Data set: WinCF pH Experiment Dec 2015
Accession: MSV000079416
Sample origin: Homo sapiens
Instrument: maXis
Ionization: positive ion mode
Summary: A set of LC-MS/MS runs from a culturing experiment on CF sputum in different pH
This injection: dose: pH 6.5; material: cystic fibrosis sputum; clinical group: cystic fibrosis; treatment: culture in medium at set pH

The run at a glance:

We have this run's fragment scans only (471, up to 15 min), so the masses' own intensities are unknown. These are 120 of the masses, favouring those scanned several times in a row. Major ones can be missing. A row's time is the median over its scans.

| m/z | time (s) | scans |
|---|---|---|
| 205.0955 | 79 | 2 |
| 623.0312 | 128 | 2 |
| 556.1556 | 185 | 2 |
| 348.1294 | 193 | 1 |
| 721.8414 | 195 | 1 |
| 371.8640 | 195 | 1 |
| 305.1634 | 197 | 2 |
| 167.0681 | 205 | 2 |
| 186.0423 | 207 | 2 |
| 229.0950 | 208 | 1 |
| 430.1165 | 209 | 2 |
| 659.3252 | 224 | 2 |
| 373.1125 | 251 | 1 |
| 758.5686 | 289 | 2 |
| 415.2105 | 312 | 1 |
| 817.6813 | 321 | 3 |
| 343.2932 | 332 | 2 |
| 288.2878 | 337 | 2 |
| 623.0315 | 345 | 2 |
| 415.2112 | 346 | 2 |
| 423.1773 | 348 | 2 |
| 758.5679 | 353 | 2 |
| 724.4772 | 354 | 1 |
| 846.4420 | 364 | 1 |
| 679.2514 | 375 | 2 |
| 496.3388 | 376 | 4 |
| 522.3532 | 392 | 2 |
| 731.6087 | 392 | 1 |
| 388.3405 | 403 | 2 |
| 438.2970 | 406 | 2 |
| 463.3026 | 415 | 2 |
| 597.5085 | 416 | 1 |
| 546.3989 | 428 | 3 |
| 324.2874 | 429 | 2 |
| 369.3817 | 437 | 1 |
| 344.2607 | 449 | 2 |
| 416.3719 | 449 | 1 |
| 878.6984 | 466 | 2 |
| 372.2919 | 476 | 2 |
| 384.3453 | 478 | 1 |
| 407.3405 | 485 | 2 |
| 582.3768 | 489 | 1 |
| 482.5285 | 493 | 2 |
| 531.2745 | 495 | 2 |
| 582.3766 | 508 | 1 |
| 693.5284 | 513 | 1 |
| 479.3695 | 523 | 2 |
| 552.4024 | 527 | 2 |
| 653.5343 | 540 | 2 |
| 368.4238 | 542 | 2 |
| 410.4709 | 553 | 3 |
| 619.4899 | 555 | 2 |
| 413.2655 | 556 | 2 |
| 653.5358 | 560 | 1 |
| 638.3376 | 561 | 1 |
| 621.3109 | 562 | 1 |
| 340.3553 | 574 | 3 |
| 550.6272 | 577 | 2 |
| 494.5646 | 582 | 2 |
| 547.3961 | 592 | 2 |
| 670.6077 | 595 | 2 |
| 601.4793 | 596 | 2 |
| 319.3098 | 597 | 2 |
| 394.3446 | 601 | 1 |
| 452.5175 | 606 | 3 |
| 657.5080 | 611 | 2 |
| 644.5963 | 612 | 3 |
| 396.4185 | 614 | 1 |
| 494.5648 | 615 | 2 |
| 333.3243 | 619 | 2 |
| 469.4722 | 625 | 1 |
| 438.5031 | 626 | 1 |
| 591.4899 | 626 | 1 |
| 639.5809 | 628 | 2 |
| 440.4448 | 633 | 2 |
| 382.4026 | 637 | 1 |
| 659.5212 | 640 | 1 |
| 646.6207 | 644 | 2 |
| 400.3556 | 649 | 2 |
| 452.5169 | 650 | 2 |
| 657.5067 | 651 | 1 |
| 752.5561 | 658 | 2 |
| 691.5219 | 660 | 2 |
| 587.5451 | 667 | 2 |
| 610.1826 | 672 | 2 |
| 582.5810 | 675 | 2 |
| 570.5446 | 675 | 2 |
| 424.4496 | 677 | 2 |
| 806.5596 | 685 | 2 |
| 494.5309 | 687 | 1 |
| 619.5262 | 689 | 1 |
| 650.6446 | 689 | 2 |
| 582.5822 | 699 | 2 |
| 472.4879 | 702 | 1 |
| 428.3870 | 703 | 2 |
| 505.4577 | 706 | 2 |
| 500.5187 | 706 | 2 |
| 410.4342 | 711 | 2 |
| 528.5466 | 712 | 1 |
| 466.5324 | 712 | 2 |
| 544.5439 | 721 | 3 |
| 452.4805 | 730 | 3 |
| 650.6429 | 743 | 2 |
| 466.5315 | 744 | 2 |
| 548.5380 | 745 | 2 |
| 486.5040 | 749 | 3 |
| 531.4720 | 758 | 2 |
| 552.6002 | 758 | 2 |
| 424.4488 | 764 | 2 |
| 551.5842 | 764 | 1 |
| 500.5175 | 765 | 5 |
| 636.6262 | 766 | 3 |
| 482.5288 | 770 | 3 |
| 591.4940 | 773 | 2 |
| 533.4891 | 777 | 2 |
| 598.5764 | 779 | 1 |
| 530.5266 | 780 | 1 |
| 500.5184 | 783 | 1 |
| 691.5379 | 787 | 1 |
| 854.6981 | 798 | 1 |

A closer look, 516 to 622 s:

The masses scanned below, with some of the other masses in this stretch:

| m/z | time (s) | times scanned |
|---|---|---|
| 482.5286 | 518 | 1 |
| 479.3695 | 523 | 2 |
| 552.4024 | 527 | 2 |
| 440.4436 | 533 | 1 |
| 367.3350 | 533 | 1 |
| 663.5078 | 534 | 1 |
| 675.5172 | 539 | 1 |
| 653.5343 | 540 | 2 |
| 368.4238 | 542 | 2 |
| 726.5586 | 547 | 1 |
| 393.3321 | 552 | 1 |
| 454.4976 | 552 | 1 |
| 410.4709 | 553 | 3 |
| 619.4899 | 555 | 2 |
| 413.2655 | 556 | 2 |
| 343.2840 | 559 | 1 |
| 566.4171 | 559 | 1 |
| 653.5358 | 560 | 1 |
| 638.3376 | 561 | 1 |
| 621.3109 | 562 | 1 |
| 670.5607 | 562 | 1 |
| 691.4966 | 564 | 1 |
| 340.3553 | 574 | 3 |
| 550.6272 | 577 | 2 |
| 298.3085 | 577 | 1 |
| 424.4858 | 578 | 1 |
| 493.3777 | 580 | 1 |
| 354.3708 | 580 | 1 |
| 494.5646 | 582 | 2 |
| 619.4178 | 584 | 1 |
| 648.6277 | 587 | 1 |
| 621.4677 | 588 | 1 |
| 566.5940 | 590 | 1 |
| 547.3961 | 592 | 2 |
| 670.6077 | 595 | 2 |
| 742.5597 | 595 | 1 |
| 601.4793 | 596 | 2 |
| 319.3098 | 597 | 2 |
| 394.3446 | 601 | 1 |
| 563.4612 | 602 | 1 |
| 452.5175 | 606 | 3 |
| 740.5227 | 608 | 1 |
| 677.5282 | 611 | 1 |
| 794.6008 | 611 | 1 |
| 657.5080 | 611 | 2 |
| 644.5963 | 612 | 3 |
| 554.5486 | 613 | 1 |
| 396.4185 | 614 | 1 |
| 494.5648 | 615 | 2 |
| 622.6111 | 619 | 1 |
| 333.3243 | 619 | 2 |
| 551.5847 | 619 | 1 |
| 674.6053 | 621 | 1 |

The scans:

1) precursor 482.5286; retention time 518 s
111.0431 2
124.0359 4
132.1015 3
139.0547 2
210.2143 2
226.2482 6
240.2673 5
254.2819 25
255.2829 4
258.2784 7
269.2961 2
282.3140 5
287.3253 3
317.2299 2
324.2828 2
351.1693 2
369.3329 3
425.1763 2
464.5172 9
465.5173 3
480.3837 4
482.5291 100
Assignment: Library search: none. Formula candidates: C32H68NO+ 0.78. The first would be C32H67NO as [M+H]+. If C32H68NO+: fragments: 464.5172 C32H66N+, 282.3140 C19H40N+, 258.2784 C16H36NO+, 254.2819 C17H36N+, 240.2673 C16H34N+. Precursor loses H2O to 464.5172.

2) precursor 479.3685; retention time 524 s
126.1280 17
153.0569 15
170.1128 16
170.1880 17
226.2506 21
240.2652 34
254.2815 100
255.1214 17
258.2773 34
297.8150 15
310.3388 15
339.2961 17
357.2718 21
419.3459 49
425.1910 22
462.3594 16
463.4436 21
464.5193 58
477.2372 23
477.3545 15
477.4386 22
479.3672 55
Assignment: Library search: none. No formula scored well. Low-mass fragments fit 126.1280 C8H16N+.

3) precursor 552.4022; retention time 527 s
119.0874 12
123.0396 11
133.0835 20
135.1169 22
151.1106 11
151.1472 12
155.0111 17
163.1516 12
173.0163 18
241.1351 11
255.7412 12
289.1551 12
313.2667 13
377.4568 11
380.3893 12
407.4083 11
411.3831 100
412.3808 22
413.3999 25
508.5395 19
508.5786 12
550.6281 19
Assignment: LPE 23:0, C28H58NO7P, [M+H]+; lysophosphatidylethanolamine by its class-specific fragments. Branching and the place of the chain on the backbone are not determined.
Annotated peaks:
135.1169: C10H15+
151.1106: C10H15O+
151.1472: C11H19+
289.1551: C14H26O4P+
380.3893: C25H50NO+
411.3831: C26H51O3+
413.3999: C26H53O3+

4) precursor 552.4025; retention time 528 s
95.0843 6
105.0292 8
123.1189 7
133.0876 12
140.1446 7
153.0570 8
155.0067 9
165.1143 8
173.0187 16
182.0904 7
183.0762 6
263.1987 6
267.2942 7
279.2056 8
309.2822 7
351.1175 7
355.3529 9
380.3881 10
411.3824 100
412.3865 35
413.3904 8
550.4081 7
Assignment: Tentatively the lipid LPE 23:0 (C28H58NO7P, [M+H]+). A better scan would help confirm this.
Annotated peaks:
95.0843: C7H11+
183.0762: C6H16O4P+
263.1987: C17H27O2+
279.2056: C14H32O3P+
380.3881: C25H50NO+
411.3824: C26H51O3+

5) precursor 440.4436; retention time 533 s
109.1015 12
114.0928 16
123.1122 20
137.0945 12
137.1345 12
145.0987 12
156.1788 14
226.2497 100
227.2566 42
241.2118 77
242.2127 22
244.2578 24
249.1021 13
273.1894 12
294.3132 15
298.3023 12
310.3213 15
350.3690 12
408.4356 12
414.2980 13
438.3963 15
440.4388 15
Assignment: Tentative composition C28H58NO2+. Much of the strong signal is not assigned to this ion.

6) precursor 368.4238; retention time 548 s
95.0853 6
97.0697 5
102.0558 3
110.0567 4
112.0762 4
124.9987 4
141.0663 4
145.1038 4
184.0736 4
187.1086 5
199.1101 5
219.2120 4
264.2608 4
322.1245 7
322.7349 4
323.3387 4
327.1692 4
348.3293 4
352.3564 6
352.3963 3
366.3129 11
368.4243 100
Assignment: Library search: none. No formula scored well. Low-mass fragments fit 112.0762 C6H10NO+, 95.0853 C7H11+.

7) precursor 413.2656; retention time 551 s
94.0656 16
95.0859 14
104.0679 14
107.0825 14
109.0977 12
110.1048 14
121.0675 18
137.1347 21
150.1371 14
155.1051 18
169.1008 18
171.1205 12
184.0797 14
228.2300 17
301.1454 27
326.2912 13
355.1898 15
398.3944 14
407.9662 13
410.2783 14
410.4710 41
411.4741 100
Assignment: Tentative composition C24H38NaO4+. A better scan would help confirm this. Much of the strong signal is not assigned to this ion.

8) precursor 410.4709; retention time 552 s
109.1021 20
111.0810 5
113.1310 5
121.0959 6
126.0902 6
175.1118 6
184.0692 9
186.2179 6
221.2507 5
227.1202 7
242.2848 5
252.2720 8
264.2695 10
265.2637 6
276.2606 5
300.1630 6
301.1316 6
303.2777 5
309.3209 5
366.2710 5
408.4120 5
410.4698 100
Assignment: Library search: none. No formula scored well. Low-mass fragments fit 121.0959 C4H13N2O2+, 113.1310 C8H17+, 111.0810 C7H11O+.

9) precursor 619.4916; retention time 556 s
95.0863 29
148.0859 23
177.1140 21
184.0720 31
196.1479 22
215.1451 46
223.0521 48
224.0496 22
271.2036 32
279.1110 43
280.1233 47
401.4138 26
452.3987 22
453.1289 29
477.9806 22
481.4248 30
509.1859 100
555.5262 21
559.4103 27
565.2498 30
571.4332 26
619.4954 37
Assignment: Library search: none. No formula scored well. Low-mass fragments fit 148.0859 C8H10N3+, 95.0863 C7H11+.

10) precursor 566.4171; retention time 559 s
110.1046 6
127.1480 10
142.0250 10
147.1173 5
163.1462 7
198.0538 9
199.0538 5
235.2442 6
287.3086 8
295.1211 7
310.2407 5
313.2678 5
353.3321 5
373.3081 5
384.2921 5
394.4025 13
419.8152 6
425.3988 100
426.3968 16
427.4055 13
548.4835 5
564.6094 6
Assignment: [M+H]+ of LPE 24:0, C29H60NO7P (rule-based lipid annotation). The spectrum gives chain length, not branching or attachment site.
Annotated peaks:
127.1480: C9H19+
142.0250: C2H9NO4P+
147.1173: C11H15+
394.4025: C26H52NO+
425.3988: C27H53O3+

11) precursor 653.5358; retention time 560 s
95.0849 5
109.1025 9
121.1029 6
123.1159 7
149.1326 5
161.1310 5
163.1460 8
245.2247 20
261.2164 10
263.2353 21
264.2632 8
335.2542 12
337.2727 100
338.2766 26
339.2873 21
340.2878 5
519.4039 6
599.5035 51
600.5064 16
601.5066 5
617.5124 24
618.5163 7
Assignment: Tentative composition C39H73O7+.
Annotated peaks:
95.0849: C7H11+
123.1159: C9H15+
149.1326: C11H17+
161.1310: C12H17+
245.2247: C18H29+
263.2353: C18H31O+
337.2727: C21H37O3+
339.2873: C21H39O3+
599.5035: C39H67O4+
617.5124: C39H69O5+

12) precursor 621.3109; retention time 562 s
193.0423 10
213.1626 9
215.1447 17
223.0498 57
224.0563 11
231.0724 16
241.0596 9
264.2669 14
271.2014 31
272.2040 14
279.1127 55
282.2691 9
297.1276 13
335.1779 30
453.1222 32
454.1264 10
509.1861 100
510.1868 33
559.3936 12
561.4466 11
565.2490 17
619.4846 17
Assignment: Likely formula C33H50O7P2 ([M+H]+, ion C33H51O7P2+).
Chance of each structure for C33H50O7P2 [M+H]+:
CC(C)(C)c1ccc(OP2OCC3(CO2)COP(=O)(Oc2ccc(C(C)(C)C)cc2C(C)(C)C)OC3)c(C(C)(C)C)c1, p=0.45
other, p=0.55
Annotated peaks:
213.1626: C16H21+
297.1276: C22H17O+
453.1222: C21H27O7P2+
509.1861: C25H35O7P2+
565.2490: C29H43O7P2+

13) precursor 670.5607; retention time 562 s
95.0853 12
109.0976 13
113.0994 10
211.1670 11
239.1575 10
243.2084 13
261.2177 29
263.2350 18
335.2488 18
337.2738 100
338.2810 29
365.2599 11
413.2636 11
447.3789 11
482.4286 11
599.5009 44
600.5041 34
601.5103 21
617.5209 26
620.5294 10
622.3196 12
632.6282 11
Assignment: Tentative composition C39H76NO7+.
Annotated peaks:
95.0853: C7H11+
211.1670: C13H23O2+
243.2084: C18H27+
263.2350: C18H31O+
337.2738: C21H37O3+
338.2810: C24H36N+
599.5009: C39H67O4+

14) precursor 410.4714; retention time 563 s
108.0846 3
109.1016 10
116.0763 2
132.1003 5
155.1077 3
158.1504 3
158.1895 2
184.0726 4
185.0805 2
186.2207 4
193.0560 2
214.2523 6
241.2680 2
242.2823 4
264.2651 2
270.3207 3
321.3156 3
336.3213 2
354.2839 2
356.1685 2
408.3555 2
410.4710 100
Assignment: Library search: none. No formula scored well. Low-mass fragments fit 158.1895 C10H24N+, 109.1016 C8H13+.

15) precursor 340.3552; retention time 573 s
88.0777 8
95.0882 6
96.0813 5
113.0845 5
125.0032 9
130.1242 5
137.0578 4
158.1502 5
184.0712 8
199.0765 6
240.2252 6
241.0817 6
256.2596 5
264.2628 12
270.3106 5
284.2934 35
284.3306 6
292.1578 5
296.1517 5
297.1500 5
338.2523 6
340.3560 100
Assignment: Tentative composition C22H46NO+.

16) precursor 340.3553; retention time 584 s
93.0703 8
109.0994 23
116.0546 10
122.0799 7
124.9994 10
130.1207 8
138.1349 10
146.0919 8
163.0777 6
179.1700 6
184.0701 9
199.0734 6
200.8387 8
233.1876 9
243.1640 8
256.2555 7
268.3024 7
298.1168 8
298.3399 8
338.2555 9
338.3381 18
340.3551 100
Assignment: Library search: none. No formula scored well. Low-mass fragments fit 122.0799 C4H12NO3+, 93.0703 C7H9+.

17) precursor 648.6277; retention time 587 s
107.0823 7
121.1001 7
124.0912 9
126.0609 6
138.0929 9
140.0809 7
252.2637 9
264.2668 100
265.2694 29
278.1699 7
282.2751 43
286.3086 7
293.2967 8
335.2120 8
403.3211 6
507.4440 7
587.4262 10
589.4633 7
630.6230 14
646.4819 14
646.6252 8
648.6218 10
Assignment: Likely formula C42H81NO3 ([M+H]+, ion C42H82NO3+).

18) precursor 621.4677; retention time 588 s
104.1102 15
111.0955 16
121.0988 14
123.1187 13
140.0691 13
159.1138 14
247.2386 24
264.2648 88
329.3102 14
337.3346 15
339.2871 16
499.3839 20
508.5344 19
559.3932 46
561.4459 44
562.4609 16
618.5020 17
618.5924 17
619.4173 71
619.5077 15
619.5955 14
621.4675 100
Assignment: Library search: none. No formula scored well. Precursor loses C2H4O2 to 561.4459.

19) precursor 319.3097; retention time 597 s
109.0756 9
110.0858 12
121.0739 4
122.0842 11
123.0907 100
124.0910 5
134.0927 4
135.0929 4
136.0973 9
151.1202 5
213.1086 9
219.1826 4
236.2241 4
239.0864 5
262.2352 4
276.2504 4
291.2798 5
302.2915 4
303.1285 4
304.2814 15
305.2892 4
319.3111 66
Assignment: Likely formula C21H38N2 ([M+H]+, ion C21H39N2+). A better scan would help confirm this.
Annotated peaks:
109.0756: C6H9N2+
122.0842: C7H10N2+•
123.0907: C7H11N2+
291.2798: C19H35N2+
319.3111: precursor

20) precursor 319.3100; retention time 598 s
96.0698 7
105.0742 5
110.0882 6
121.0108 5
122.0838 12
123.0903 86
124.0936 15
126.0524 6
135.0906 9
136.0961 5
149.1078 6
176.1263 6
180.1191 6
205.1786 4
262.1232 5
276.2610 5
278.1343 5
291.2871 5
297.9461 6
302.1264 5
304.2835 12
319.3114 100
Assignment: Likely formula C21H38N2 ([M+H]+, ion C21H39N2+).
Chance of each structure for C21H38N2 [M+H]+:
4-methyl-1-N,3-N-bis(5-methylhexan-2-yl)benzene-1,3-diamine, Cc1ccc(NC(C)CCC(C)C)cc1NC(C)CCC(C)C, p=0.08
CC(C)CCC(C)Nc1ccc(N(C)C(C)CCC(C)C)cc1 (in silico), p=0.05
other, p=0.87
Annotated peaks:
122.0838: C7H10N2+•
123.0903: C7H11N2+
135.0906: C8H11N2+
149.1078: C9H13N2+
319.3114: precursor

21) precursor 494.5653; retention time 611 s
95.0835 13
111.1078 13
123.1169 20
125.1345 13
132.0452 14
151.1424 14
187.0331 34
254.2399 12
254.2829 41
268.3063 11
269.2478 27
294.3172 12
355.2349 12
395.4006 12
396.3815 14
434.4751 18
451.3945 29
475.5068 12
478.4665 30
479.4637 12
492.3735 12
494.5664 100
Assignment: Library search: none. No formula scored well. Low-mass fragments fit 123.1169 C9H15+.

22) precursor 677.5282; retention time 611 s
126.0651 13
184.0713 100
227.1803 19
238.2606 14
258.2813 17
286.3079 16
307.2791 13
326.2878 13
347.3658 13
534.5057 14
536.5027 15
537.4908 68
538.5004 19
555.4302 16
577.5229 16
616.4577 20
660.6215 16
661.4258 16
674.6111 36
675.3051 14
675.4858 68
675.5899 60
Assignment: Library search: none. No formula scored well. Low-mass fragments fit 126.0651 C5H8N3O+.

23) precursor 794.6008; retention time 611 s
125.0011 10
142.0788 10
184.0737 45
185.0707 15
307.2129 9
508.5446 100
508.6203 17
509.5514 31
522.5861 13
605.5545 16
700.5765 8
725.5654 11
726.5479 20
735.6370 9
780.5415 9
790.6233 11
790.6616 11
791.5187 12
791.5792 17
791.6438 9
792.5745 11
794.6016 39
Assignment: Probably PC O-38:5, C46H84NO7P, as [M+H]+.
Annotated peaks:
508.5446: C34H70NO+
605.5545: C42H71NO+•
700.5765: C44H79NO3P+
726.5479: C42H79O7P+•
794.6016: precursor

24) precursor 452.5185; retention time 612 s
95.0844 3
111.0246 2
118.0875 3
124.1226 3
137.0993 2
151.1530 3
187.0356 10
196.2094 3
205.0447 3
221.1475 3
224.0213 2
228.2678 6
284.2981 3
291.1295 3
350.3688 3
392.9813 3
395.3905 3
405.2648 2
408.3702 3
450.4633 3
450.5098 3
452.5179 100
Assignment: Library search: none. No formula scored well.

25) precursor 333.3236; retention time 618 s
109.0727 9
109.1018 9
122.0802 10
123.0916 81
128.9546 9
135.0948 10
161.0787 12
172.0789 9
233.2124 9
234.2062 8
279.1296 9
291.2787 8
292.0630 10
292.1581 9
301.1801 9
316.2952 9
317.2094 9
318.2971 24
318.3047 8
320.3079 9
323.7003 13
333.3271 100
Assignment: Tentative composition C22H41N2+.

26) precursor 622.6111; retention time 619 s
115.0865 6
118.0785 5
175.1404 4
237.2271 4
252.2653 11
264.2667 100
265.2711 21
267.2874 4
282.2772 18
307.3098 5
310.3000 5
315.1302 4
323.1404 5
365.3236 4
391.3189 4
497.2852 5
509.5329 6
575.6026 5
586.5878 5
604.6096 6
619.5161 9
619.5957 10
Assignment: Fragments are those of a ceramide. Mass fits Cer 18:1;O2/22:0, C40H79NO3, as [M+H]+. Double-bond positions are not determined.
Annotated peaks:
264.2667: C18H34N+
282.2772: C18H36NO+
586.5878: C40H76NO+

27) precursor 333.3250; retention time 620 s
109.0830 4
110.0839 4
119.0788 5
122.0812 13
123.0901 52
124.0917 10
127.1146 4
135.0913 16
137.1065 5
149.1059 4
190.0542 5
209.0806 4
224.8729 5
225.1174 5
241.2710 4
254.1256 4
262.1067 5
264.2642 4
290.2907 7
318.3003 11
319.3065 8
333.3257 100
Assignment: Tentative composition C22H41N2+.
Annotated peaks:
123.0901: C7H11N2+
135.0913: C8H11N2+
137.1065: C8H13N2+
149.1059: C9H13N2+
318.3003: C21H38N2+•
333.3257: precursor

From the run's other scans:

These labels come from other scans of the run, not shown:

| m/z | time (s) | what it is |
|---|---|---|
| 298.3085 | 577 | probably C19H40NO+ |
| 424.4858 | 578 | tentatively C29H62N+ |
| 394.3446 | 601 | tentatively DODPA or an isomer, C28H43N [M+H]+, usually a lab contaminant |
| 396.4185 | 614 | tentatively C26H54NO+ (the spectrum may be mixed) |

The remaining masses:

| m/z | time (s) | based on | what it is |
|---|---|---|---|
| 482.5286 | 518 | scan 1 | unlabelled |
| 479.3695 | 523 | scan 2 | unlabelled |
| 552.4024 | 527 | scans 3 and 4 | LPE 23:0, C28H58NO7P [M+H]+ |
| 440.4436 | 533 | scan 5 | tentatively C28H58NO2+ (the spectrum may be mixed) |
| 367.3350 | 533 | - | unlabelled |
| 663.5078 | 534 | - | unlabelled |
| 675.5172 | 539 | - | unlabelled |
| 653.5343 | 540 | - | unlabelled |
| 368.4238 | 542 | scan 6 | unlabelled |
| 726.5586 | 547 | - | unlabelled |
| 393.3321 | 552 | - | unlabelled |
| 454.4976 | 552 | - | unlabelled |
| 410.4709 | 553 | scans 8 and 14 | unlabelled |
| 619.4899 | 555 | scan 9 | unlabelled |
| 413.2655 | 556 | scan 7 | tentatively C24H38NaO4+ (the spectrum may be mixed) |
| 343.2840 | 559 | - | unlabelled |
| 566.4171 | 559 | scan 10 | LPE 24:0, C29H60NO7P [M+H]+ |
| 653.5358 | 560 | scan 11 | tentatively C39H73O7+ |
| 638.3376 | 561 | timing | probably [M+NH4]+ of the molecule that gives 621.3109 (C33H50O7P2) |
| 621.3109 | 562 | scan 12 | probably C33H50O7P2 [M+H]+ |
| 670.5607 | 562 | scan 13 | tentatively C39H76NO7+ |
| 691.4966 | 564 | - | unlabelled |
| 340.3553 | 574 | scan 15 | tentatively C22H46NO+ |
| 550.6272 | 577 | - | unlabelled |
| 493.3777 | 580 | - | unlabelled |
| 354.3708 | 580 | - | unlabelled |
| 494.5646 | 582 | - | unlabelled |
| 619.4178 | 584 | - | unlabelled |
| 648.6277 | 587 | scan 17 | probably C42H81NO3 [M+H]+ |
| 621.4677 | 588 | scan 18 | unlabelled |
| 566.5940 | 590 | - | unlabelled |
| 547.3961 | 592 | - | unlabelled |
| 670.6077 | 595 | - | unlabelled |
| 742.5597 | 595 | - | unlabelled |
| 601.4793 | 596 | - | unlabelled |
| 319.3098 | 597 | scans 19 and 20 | probably C21H38N2 [M+H]+ |
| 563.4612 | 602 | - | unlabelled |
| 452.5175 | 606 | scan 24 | unlabelled |
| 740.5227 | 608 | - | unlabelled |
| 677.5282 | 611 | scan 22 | unlabelled |
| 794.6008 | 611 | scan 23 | likely PC O-38:5, C46H84NO7P [M+H]+ |
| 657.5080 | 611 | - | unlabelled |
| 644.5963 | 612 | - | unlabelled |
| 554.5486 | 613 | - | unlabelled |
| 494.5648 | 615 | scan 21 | unlabelled |
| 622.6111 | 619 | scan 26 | Cer 18:1;O2/22:0, C40H79NO3 [M+H]+ |
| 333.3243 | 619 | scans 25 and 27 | tentatively C22H41N2+ |
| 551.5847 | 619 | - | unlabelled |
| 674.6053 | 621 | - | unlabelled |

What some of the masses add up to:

- At 562 s, 2 masses probably come from one molecule, C33H50O7P2: 621.3109 [M+H]+ and 638.3376 [M+NH4]+.